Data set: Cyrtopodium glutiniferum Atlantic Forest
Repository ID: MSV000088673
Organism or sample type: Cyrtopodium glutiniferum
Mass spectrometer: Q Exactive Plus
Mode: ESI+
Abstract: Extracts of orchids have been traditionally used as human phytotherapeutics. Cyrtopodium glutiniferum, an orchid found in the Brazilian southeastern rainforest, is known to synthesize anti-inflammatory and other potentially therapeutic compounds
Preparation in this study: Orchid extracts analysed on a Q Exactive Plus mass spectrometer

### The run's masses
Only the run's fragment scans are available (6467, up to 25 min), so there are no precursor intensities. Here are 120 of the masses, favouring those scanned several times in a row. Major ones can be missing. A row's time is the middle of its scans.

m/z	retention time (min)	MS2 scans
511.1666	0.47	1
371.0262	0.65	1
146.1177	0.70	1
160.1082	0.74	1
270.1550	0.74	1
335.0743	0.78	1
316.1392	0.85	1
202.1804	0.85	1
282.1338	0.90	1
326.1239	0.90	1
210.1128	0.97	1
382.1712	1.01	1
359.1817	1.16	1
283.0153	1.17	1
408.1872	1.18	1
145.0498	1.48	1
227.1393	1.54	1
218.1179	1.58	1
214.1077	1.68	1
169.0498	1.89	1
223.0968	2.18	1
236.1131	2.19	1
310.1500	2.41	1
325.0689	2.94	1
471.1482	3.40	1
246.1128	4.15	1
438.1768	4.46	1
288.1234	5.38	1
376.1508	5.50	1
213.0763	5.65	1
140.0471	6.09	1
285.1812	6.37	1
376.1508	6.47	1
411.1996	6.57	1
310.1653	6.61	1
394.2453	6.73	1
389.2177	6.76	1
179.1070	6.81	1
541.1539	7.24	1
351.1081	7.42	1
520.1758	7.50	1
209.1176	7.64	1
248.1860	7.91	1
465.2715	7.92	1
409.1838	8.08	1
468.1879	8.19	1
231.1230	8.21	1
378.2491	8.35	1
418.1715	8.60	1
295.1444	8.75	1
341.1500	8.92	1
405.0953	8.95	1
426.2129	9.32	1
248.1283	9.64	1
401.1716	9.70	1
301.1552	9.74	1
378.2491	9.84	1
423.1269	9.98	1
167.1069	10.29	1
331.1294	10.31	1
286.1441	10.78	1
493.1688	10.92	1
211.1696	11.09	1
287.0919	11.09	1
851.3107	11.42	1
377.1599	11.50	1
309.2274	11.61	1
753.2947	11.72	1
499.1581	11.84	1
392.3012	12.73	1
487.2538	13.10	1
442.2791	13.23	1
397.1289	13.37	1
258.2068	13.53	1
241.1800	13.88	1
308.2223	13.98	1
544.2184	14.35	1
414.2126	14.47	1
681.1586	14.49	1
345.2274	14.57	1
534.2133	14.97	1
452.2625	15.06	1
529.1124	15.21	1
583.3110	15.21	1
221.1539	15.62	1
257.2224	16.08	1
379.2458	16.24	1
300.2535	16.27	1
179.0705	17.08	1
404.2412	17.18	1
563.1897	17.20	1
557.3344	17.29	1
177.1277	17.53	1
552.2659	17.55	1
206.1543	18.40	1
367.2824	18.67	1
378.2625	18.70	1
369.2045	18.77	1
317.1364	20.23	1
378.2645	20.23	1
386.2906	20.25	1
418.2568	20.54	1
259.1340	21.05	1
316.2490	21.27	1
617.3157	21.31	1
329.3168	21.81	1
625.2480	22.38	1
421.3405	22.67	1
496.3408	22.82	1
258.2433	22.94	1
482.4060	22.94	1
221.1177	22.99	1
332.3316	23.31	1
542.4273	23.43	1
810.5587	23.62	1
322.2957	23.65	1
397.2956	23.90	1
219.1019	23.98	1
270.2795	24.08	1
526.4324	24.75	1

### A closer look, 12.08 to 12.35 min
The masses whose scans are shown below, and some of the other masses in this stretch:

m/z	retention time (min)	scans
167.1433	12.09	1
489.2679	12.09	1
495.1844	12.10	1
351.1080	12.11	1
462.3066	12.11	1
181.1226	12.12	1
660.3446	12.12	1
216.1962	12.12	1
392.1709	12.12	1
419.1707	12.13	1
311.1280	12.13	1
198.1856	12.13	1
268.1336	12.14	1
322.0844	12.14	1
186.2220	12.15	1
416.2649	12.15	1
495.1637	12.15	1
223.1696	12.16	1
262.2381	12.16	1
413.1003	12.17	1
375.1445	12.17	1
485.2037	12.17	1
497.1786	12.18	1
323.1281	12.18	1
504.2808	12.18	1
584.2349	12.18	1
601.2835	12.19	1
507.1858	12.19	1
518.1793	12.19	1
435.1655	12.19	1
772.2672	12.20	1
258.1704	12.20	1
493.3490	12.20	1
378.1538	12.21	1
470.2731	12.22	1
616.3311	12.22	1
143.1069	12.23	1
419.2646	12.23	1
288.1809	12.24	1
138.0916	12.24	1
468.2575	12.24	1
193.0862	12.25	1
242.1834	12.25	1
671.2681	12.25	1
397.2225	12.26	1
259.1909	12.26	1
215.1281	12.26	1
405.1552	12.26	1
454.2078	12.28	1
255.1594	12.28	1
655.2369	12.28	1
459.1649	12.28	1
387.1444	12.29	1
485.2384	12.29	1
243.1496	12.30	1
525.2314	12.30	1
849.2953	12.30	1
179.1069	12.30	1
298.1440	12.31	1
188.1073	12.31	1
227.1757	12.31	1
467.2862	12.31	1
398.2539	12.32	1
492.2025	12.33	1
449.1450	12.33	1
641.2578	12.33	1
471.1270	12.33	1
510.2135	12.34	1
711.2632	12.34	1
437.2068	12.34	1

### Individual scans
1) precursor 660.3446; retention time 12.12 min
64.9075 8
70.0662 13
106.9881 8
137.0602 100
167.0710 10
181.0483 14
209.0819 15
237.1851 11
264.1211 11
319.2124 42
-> By mass alone: 167.0710 C9H11O3+.

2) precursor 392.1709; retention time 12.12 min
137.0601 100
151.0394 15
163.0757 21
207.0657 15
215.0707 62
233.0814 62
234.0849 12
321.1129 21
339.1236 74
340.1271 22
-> Likely formula C20H22O7 ([M+NH4]+, ion C20H26NO7+). Estimated probability 0.99.
Peak formulas, by exact mass: 137.0601 = C8H9O2+; 151.0394 = C8H7O3+; 163.0757 = C10H11O2+; 207.0657 = C11H11O4+; 215.0707 = C13H11O3+; 233.0814 = C13H13O4+; 321.1129 = C20H17O4+; 339.1236 = C20H19O5+ (2 H2O + NH3 lost)
Chance of each structure for C20H22O7 [M+NH4]+: Hydroxymatairesinol, COc1cc(CC2C(=O)OCC2C(O)c2ccc(O)c(OC)c2)ccc1O, p=0.12; COc1cc(CC2COC(=O)C2C(O)c2ccc(O)c(OC)c2)ccc1O, p=0.05; something else, p=0.83

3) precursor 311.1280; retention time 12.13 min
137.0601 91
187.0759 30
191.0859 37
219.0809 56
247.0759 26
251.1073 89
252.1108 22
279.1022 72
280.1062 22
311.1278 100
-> Ion formula C19H19O4+; adduct and structure open. Estimated probability 0.98.
Peak formulas, by exact mass: 137.0601 = C8H9O2+; 187.0759 = C12H11O2+; 191.0859 = C15H11+; 219.0809 = C16H11O+ (C3H8O3 lost); 247.0759 = C17H11O2+; 251.1073 = C17H15O2+ (C2H4O2 lost); 279.1022 = C18H15O3+ (CH4O lost); 311.1278 = C19H19O4+ precursor

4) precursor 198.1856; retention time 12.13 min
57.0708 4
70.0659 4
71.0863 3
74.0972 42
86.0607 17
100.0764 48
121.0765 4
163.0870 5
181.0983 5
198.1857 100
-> Ion formula C12H24NO+; adduct and structure open. Estimated probability 0.94.
Peak formulas, by exact mass: 57.0708 = C4H9+; 70.0659 = C4H8N+; 71.0863 = C5H11+; 74.0972 = C4H12N+; 86.0607 = C4H8NO+; 100.0764 = C5H10NO+ (C7H14 lost); 198.1857 = C12H24NO+ precursor

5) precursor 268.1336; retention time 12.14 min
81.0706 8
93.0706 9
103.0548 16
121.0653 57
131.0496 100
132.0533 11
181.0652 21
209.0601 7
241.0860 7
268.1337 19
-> Ion formula C17H18NO2+; adduct and structure open. Estimated probability 1.00.
Peak formulas, by exact mass: 81.0706 = C6H9+; 93.0706 = C7H9+; 103.0548 = C8H7+; 121.0653 = C8H9O+; 131.0496 = C9H7O+; 181.0652 = C13H9O+ (C4H9NO lost); 209.0601 = C14H9O2+ (C3H9N lost); 268.1337 = C17H18NO2+ precursor

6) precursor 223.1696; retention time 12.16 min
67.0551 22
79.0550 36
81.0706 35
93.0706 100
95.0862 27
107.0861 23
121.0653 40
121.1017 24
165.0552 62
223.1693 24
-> Ion formula C14H23O2+; adduct and structure open. Estimated probability 1.00.
Peak formulas, by exact mass: 67.0551 = C5H7+; 79.0550 = C6H7+; 81.0706 = C6H9+; 93.0706 = C7H9+; 95.0862 = C7H11+; 107.0861 = C8H11+; 121.0653 = C8H9O+; 121.1017 = C9H13+; 223.1693 = C14H23O2+ precursor

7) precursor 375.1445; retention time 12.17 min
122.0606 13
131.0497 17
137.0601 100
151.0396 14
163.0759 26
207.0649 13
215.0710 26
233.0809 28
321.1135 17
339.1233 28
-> Comes out with scan 2, and the two masses fit one molecule, C20H22O7, as [M+NH4]+ there and [M+H]+ here. That would make the ion C20H23O7+.
Peak formulas, by exact mass: 131.0497 = C9H7O+; 137.0601 = C8H9O2+; 151.0396 = C8H7O3+; 163.0759 = C10H11O2+; 215.0710 = C13H11O3+; 321.1135 = C20H17O4+ (3 H2O lost)

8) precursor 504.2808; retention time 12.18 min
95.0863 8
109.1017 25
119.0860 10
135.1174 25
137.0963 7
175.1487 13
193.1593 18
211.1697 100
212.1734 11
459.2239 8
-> Likely formula C24H38O10 ([M+NH4]+, ion C24H42NO10+). Estimated probability 0.94. Class: Fatty Acyls.
Peak formulas, by exact mass: 95.0863 = C7H11+; 109.1017 = C8H13+; 119.0860 = C9H11+; 135.1174 = C10H15+; 137.0963 = C9H13O+; 175.1487 = C13H19+; 193.1593 = C13H21O+; 211.1697 = C13H23O2+; 459.2239 = C22H35O10+ (C2H7N lost)

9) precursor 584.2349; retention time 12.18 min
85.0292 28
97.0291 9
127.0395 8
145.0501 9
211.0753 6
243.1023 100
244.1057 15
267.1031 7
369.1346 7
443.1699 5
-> Likely formula C27H34O13 ([M+NH4]+, ion C27H38NO13+). Estimated probability 0.99.
Peak formulas, by exact mass: 85.0292 = C4H5O2+; 97.0291 = C5H5O2+; 127.0395 = C6H7O3+; 145.0501 = C6H9O4+; 243.1023 = C15H15O3+; 267.1031 = C17H15O3+

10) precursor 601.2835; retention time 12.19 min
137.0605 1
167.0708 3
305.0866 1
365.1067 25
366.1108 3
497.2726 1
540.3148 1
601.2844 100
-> Likely formula C27H46O13 ([M+Na]+, ion C27H46NaO13+). Estimated probability 0.96.
Peak formulas, by exact mass: 137.0605 = C8H9O2+; 167.0708 = C9H11O3+; 305.0866 = C10H18NaO9+; 365.1067 = C12H22NaO11+; 601.2844 = C27H46NaO13+ precursor

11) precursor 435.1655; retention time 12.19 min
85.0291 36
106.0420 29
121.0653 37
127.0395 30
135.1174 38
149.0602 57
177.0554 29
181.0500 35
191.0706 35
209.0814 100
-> Ion formula C22H27O9+; adduct and structure open. Estimated probability 0.97.
Peak formulas, by exact mass: 85.0291 = C4H5O2+; 106.0420 = C7H6O+•; 121.0653 = C8H9O+; 127.0395 = C6H7O3+; 135.1174 = C10H15+; 149.0602 = C9H9O2+; 177.0554 = C10H9O3+; 181.0500 = C9H9O4+; 191.0706 = C11H11O3+; 209.0814 = C11H13O4+

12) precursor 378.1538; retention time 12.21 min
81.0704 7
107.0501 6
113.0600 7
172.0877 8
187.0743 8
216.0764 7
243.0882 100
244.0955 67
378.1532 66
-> By mass alone: 172.0877 C10H10N3+, 113.0600 C6H9O2+, 107.0501 C7H7O+, 81.0704 C6H9+.

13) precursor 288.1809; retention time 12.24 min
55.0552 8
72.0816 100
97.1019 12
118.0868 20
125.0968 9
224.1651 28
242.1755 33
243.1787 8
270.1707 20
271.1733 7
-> Level 3: related to the [M+H]+ ion of 3-hydroxynonanoyl valine, CCCCCCC(O)CC(=O)NC(C(=O)O)C(C)C, with +O -H2 (+13.9793 Da). 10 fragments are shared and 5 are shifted. That gives C14H25NO5 ([M+H]+). Most simply CH2 oxidized to a carbonyl, position undetermined. Treat the relationship as a lead only.
Peak formulas, by exact mass: 55.0552 = C4H7+; 72.0816 = C4H10N+; 97.1019 = C7H13+; 118.0868 = C5H12NO2+; 125.0968 = C8H13O+; 224.1651 = C13H22NO2+ (CH2O2 + H2O lost); 242.1755 = C13H24NO3+ (CH2O2 lost); 270.1707 = C14H24NO4+ (H2O lost)

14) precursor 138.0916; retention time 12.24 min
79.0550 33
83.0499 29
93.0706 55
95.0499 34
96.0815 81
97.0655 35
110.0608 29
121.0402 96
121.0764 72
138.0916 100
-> Ion formula C8H12NO+; adduct and structure open. Estimated probability 1.00.
Peak formulas, by exact mass: 79.0550 = C6H7+ (C2H5NO lost); 83.0499 = C5H7O+ (C3H5N lost); 93.0706 = C7H9+ (CH3NO lost); 95.0499 = C6H7O+ (C2H5N lost); 96.0815 = C6H10N+ (C2H2O lost); 97.0655 = C6H9O+ (C2H3N lost); 110.0608 = C6H8NO+ (C2H4 lost); 138.0916 = C8H12NO+ precursor

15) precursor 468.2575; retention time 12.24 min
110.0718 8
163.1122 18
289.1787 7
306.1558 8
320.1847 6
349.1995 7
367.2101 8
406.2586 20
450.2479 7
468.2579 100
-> Losses from the precursor: H2O to 450.2479. Ranked ion formulas (unconfirmed): C22H39NNaO8+ 0.86. The first would be C22H39NO8 as [M+Na]+. If C22H39NNaO8+: fragments: 450.2479 C22H37NNaO7+, 406.2586 C21H37NNaO5+, 367.2101 C18H32NaO6+, 349.1995 C18H30NaO5+, 320.1847 C16H27NNaO4+, 306.1558 C13H24NO7+, 289.1787 C16H26NaO3+, 163.1122 C11H15O+.

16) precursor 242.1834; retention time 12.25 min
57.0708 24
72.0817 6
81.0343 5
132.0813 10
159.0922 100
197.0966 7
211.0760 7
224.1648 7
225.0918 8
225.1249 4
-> Unknown.

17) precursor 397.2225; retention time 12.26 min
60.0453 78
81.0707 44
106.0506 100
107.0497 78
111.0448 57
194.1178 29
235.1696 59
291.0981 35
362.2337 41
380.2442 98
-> Likely formula C21H32O7 ([M+H]+, ion C21H33O7+). A better scan would help confirm this. Estimated probability 0.89.
Peak formulas, by exact mass: 81.0707 = C6H9+; 107.0497 = C7H7O+; 111.0448 = C6H7O2+; 235.1696 = C15H23O2+

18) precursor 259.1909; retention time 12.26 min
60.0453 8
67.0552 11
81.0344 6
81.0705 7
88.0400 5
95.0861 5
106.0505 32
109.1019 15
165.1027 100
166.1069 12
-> Tentative composition C14H27O4+. Much of the strong signal is not assigned to this ion.

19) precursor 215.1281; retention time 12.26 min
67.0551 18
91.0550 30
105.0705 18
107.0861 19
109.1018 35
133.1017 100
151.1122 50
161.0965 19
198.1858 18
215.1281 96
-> A weak lead: FA 11:2;O2, C11H18O4, [M+H]+. Estimated probability 0.63.
Peak formulas, by exact mass: 67.0551 = C5H7+; 91.0550 = C7H7+; 105.0705 = C8H9+; 107.0861 = C8H11+; 109.1018 = C8H13+; 133.1017 = C10H13+; 151.1122 = C10H15O+ (CH2O2 + H2O lost); 161.0965 = C11H13O+ (3 H2O lost); 215.1281 = C11H19O4+ precursor

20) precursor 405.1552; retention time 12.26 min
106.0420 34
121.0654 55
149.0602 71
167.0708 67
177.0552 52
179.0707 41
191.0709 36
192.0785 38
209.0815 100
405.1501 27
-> Likely formula C21H24O8 ([M+H]+, ion C21H25O8+). Estimated probability 0.80.
Peak formulas, by exact mass: 106.0420 = C7H6O+•; 121.0654 = C8H9O+; 149.0602 = C9H9O2+; 167.0708 = C9H11O3+; 177.0552 = C10H9O3+; 179.0707 = C10H11O3+; 191.0709 = C11H11O3+; 192.0785 = C11H12O3+•; 209.0815 = C11H13O4+
Chance of each structure for C21H24O8 [M+H]+: Nitidanin, COc1cc(C2Oc3cc(C=CCO)cc(OC)c3OC2CO)cc(OC)c1O, p=0.14; something else, p=0.86

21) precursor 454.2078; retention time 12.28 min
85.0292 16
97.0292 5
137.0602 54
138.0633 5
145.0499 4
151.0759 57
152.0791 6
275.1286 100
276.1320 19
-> Likely formula C22H28O9 ([M+NH4]+, ion C22H32NO9+). Estimated probability 1.00. Class: Stilbenes.
Peak formulas, by exact mass: 85.0292 = C4H5O2+; 97.0292 = C5H5O2+; 137.0602 = C8H9O2+; 145.0499 = C6H9O4+; 151.0759 = C9H11O2+; 275.1286 = C16H19O4+
Chance of each structure for C22H28O9 [M+NH4]+: COc1cc(O)cc(CCc2cc(OC)cc(OC3OC(CO)C(O)C(O)C3O)c2)c1, p=0.09; COc1cc(CCc2cccc(O)c2OC)cc(OC2OC(CO)C(O)C(O)C2O)c1 (in silico), p=0.04; something else, p=0.87

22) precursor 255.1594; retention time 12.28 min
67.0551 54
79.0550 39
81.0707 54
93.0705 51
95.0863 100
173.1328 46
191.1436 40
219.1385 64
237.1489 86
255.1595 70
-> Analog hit: FA 18:2;O3 | [M+H-H2O]+ | delta -56.0626 | -C4H8. (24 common, 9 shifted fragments) That gives C14H23O4+. The scaffold is a hypothesis.
Peak formulas, by exact mass: 67.0551 = C5H7+; 79.0550 = C6H7+; 81.0707 = C6H9+; 93.0705 = C7H9+; 95.0863 = C7H11+; 173.1328 = C13H17+; 219.1385 = C14H19O2+ (2 H2O lost); 237.1489 = C14H21O3+ (H2O lost); 255.1595 = C14H23O4+ precursor

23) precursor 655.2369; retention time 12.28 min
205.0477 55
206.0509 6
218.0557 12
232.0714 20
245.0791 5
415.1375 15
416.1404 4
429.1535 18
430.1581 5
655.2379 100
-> Likely formula C32H40O13 ([M+Na]+, ion C32H40NaO13+). Estimated probability 0.98.
Peak formulas, by exact mass: 205.0477 = C9H10NaO4+; 218.0557 = C10H11NaO4+•; 232.0714 = C11H13NaO4+•; 245.0791 = C12H14NaO4+; 415.1375 = C20H24NaO8+; 429.1535 = C21H26NaO8+; 655.2379 = C32H40NaO13+ precursor
Chance of each structure for C32H40O13 [M+Na]+: COc1cc(C(O)C(CO)Oc2c(OC)cc(C(O)C(CO)Oc3c(OC)cc(C=CCO)cc3OC)cc2OC)ccc1O (in silico), p=0.08; COc1cc(C(O)C(CO)Oc2c(OC)cc(C=CCO)cc2OC)ccc1OC(CO)C(O)c1cc(OC)c(O)c(OC)c1 (in silico), p=0.03; something else, p=0.89

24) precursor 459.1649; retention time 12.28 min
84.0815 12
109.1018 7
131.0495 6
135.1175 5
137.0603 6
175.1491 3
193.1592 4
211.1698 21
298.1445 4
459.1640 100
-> Elutes with scan 21, and together they fit one molecule, C22H28O9, as [M+NH4]+ there and [M+Na]+ here. From this scan alone: By mass alone: 137.0603 C8H9O2+, 135.1175 C10H15+, 131.0495 C9H7O+, 109.1018 C8H13+, 84.0815 C5H10N+. Commonly read as 84.0815 (lysine or pipecolate immonium), though other structures fit.

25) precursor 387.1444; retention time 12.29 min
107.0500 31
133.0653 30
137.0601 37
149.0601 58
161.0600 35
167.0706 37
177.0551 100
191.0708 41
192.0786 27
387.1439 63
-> Formula only (level 4): C21H22O7, [M+H]+.
Peak formulas, by exact mass: 107.0500 = C7H7O+; 133.0653 = C9H9O+; 137.0601 = C8H9O2+; 149.0601 = C9H9O2+; 161.0600 = C10H9O2+; 167.0706 = C9H11O3+; 177.0551 = C10H9O3+; 191.0708 = C11H11O3+; 192.0786 = C11H12O3+•; 387.1439 = C21H23O7+ precursor

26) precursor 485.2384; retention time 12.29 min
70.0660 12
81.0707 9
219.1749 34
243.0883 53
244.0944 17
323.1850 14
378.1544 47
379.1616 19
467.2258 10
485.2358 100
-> By mass alone: 81.0707 C6H9+.

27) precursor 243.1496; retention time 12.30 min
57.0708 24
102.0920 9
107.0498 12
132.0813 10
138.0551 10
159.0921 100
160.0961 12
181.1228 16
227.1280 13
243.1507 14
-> Ion formula C15H19N2O+; adduct and structure open. Estimated probability 0.99.
Peak formulas, by exact mass: 57.0708 = C4H9+; 102.0920 = C5H12NO+; 107.0498 = C7H7O+; 132.0813 = C9H10N+; 159.0921 = C10H11N2+ (C5H8O lost); 243.1507 = C15H19N2O+ precursor

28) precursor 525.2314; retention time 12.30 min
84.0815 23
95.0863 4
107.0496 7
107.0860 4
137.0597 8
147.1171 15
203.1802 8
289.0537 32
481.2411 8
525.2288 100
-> By mass alone: 147.1171 C11H15+, 107.0860 C8H11+, 107.0496 C7H7O+, 95.0863 C7H11+, 84.0815 C5H10N+. Commonly read as 84.0815 (lysine or pipecolate immonium), though other structures fit.

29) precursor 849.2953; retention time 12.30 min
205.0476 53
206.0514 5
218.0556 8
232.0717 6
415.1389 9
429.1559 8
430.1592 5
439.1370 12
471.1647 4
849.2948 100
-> Likely formula C42H50O17 ([M+Na]+, ion C42H50NaO17+). Estimated probability 0.72.
Peak formulas, by exact mass: 205.0476 = C9H10NaO4+; 218.0556 = C10H11NaO4+•; 232.0717 = C11H13NaO4+•; 415.1389 = C20H24NaO8+; 429.1559 = C23H25O8+; 471.1647 = C23H28NaO9+; 849.2948 = C42H50NaO17+ precursor

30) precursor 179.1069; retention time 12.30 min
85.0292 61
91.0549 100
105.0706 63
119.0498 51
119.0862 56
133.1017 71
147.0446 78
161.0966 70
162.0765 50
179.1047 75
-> Losses from the precursor: H2O to 161.0966, CH2O2 to 133.1017, C2H4O2 to 119.0862. By mass alone: 161.0966 C11H13O+, 133.1017 C10H13+, 119.0862 C9H11+, 105.0706 C8H9+, 91.0549 C7H7+, 85.0292 C4H5O2+. Commonly read as 91.0549 (benzyl or tropylium), though other structures fit.

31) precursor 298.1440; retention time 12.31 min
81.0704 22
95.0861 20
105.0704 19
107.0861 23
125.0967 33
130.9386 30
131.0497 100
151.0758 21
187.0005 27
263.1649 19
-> Tentative composition C18H20NO3+. Estimated probability 0.64.
Peak formulas, by exact mass: 81.0704 = C6H9+; 95.0861 = C7H11+; 105.0704 = C8H9+; 107.0861 = C8H11+; 125.0967 = C8H13O+; 131.0497 = C9H7O+; 151.0758 = C9H11O2+

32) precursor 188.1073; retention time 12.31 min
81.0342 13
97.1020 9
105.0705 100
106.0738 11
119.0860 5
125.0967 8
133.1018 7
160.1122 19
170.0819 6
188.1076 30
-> Ion formula C12H14NO+; adduct and structure open. Estimated probability 0.98.
Peak formulas, by exact mass: 81.0342 = C5H5O+; 105.0705 = C8H9+ (C4H5NO lost); 119.0860 = C9H11+ (C3H3NO lost); 133.1018 = C10H13+ (C2HNO lost); 160.1122 = C11H14N+ (CO lost); 188.1076 = C12H14NO+ precursor

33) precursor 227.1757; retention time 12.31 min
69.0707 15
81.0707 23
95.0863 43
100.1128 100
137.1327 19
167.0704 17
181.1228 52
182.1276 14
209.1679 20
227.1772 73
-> Tentative composition C12H23N2O2+. The call may need more than this one scan. Estimated probability 0.82.
Peak formulas, by exact mass: 69.0707 = C5H9+; 81.0707 = C6H9+; 95.0863 = C7H11+; 100.1128 = C6H14N+; 137.1327 = C10H17+ (C2H6N2O2 lost); 181.1228 = C11H17O2+ (CH6N2 lost); 227.1772 = C12H23N2O2+ precursor

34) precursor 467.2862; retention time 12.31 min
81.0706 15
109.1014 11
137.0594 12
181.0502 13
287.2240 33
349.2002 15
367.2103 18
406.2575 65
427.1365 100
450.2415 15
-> Likely formula C22H42O10 ([M+H]+, ion C22H43O10+). Another ion of the same compound would help confirm this. Estimated probability 0.80.
Peak formulas, by exact mass: 81.0706 = C6H9+; 109.1014 = C8H13+; 137.0594 = C8H9O2+; 181.0502 = C9H9O4+; 287.2240 = C16H31O4+

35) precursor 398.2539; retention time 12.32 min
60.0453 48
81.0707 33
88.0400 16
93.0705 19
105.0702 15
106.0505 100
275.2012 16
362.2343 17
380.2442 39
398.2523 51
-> Losses from the precursor: H2O to 380.2442, 2 H2O to 362.2343. By mass alone: 106.0505 C3H8NO3+, 105.0702 C8H9+, 93.0705 C7H9+, 88.0400 C3H6NO2+, 81.0707 C6H9+.

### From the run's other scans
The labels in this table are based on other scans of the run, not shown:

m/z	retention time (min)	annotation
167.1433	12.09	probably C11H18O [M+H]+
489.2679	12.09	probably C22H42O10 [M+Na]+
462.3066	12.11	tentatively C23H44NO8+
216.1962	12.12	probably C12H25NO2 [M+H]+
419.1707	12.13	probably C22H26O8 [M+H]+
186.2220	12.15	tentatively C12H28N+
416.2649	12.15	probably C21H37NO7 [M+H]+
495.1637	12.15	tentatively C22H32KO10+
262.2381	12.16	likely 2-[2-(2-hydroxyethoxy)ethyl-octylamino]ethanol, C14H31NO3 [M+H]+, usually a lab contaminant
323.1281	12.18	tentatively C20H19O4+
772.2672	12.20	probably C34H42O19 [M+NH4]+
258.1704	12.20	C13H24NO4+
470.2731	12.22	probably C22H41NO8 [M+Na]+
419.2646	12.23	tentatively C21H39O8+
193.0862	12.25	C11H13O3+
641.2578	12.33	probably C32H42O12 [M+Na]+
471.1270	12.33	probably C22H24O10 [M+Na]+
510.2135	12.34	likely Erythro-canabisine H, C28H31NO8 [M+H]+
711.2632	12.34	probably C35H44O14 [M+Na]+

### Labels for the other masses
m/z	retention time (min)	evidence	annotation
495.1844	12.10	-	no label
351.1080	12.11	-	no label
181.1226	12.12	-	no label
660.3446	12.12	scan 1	no label
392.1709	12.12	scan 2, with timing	probably [M+NH4]+ of the molecule that gives 375.1445 (C20H22O7)
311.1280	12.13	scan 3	C19H19O4+
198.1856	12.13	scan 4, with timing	probably [M+H-H2O]+ of the molecule that gives 216.1962 (C12H25NO2)
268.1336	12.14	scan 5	C17H18NO2+
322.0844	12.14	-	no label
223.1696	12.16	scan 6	C14H23O2+
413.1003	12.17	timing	probably [M+K]+ of the molecule that gives 375.1445 (C20H22O7)
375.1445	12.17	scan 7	probably C20H22O7 [M+H]+
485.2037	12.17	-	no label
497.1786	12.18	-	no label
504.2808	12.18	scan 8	probably C24H38O10 [M+NH4]+
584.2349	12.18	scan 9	probably C27H34O13 [M+NH4]+
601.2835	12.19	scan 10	probably C27H46O13 [M+Na]+
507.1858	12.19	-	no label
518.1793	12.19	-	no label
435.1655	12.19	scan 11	C22H27O9+
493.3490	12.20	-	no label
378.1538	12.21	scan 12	no label
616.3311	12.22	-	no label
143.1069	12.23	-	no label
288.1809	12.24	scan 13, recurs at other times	probably C14H25NO5 [M+H]+ (perhaps background, or a peak's tail)
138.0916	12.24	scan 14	C8H12NO+
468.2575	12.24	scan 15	no label
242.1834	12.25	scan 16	no label
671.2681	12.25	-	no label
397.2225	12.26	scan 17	probably C21H32O7 [M+H]+
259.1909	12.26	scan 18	tentatively C14H27O4+ (the spectrum may be mixed)
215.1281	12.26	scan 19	tentatively FA 11:2;O2, C11H18O4 [M+H]+
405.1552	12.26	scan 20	probably C21H24O8 [M+H]+
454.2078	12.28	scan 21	probably C22H28O9 [M+NH4]+
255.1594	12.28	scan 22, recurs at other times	C14H23O4+ (perhaps background, or a peak's tail)
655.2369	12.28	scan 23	probably C32H40O13 [M+Na]+
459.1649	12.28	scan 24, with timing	probably [M+Na]+ of the molecule that gives 454.2078 (C22H28O9)
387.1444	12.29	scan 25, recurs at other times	probably C21H22O7 [M+H]+ (perhaps background, or a peak's tail)
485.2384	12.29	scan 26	no label
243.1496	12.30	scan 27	C15H19N2O+
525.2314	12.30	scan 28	no label
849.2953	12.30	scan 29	probably C42H50O17 [M+Na]+
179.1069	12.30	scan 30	no label
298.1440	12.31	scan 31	tentatively C18H20NO3+
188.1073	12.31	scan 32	C12H14NO+
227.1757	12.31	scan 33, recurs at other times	tentatively C12H23N2O2+ (perhaps background, or a peak's tail)
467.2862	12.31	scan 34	probably C22H42O10 [M+H]+
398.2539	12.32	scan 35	no label
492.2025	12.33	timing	probably [M+H-H2O]+ of the molecule that gives 510.2135 (likely Erythro-canabisine H)
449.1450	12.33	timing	probably [M+H]+ of the molecule that gives 471.1270 (C22H24O10)
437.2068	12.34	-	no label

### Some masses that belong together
- At 12.12 min, 2 masses probably come from one molecule, C12H25NO2: 216.1962 [M+H]+ and 198.1856 [M+H-H2O]+.
- At 12.17 min, 3 masses probably come from one molecule, C20H22O7: 375.1445 [M+H]+, 392.1709 [M+NH4]+ and 413.1003 [M+K]+.
- At 12.28 min, 2 masses probably come from one molecule, C22H28O9: 454.2078 [M+NH4]+ and 459.1649 [M+Na]+.
- At 12.33 min, 2 masses probably come from one molecule, C22H24O10: 471.1270 [M+Na]+ and 449.1450 [M+H]+.
- At 12.34 min, 2 masses probably come from one molecule, likely Erythro-canabisine H (C28H31NO8): 510.2135 [M+H]+ and 492.2025 [M+H-H2O]+.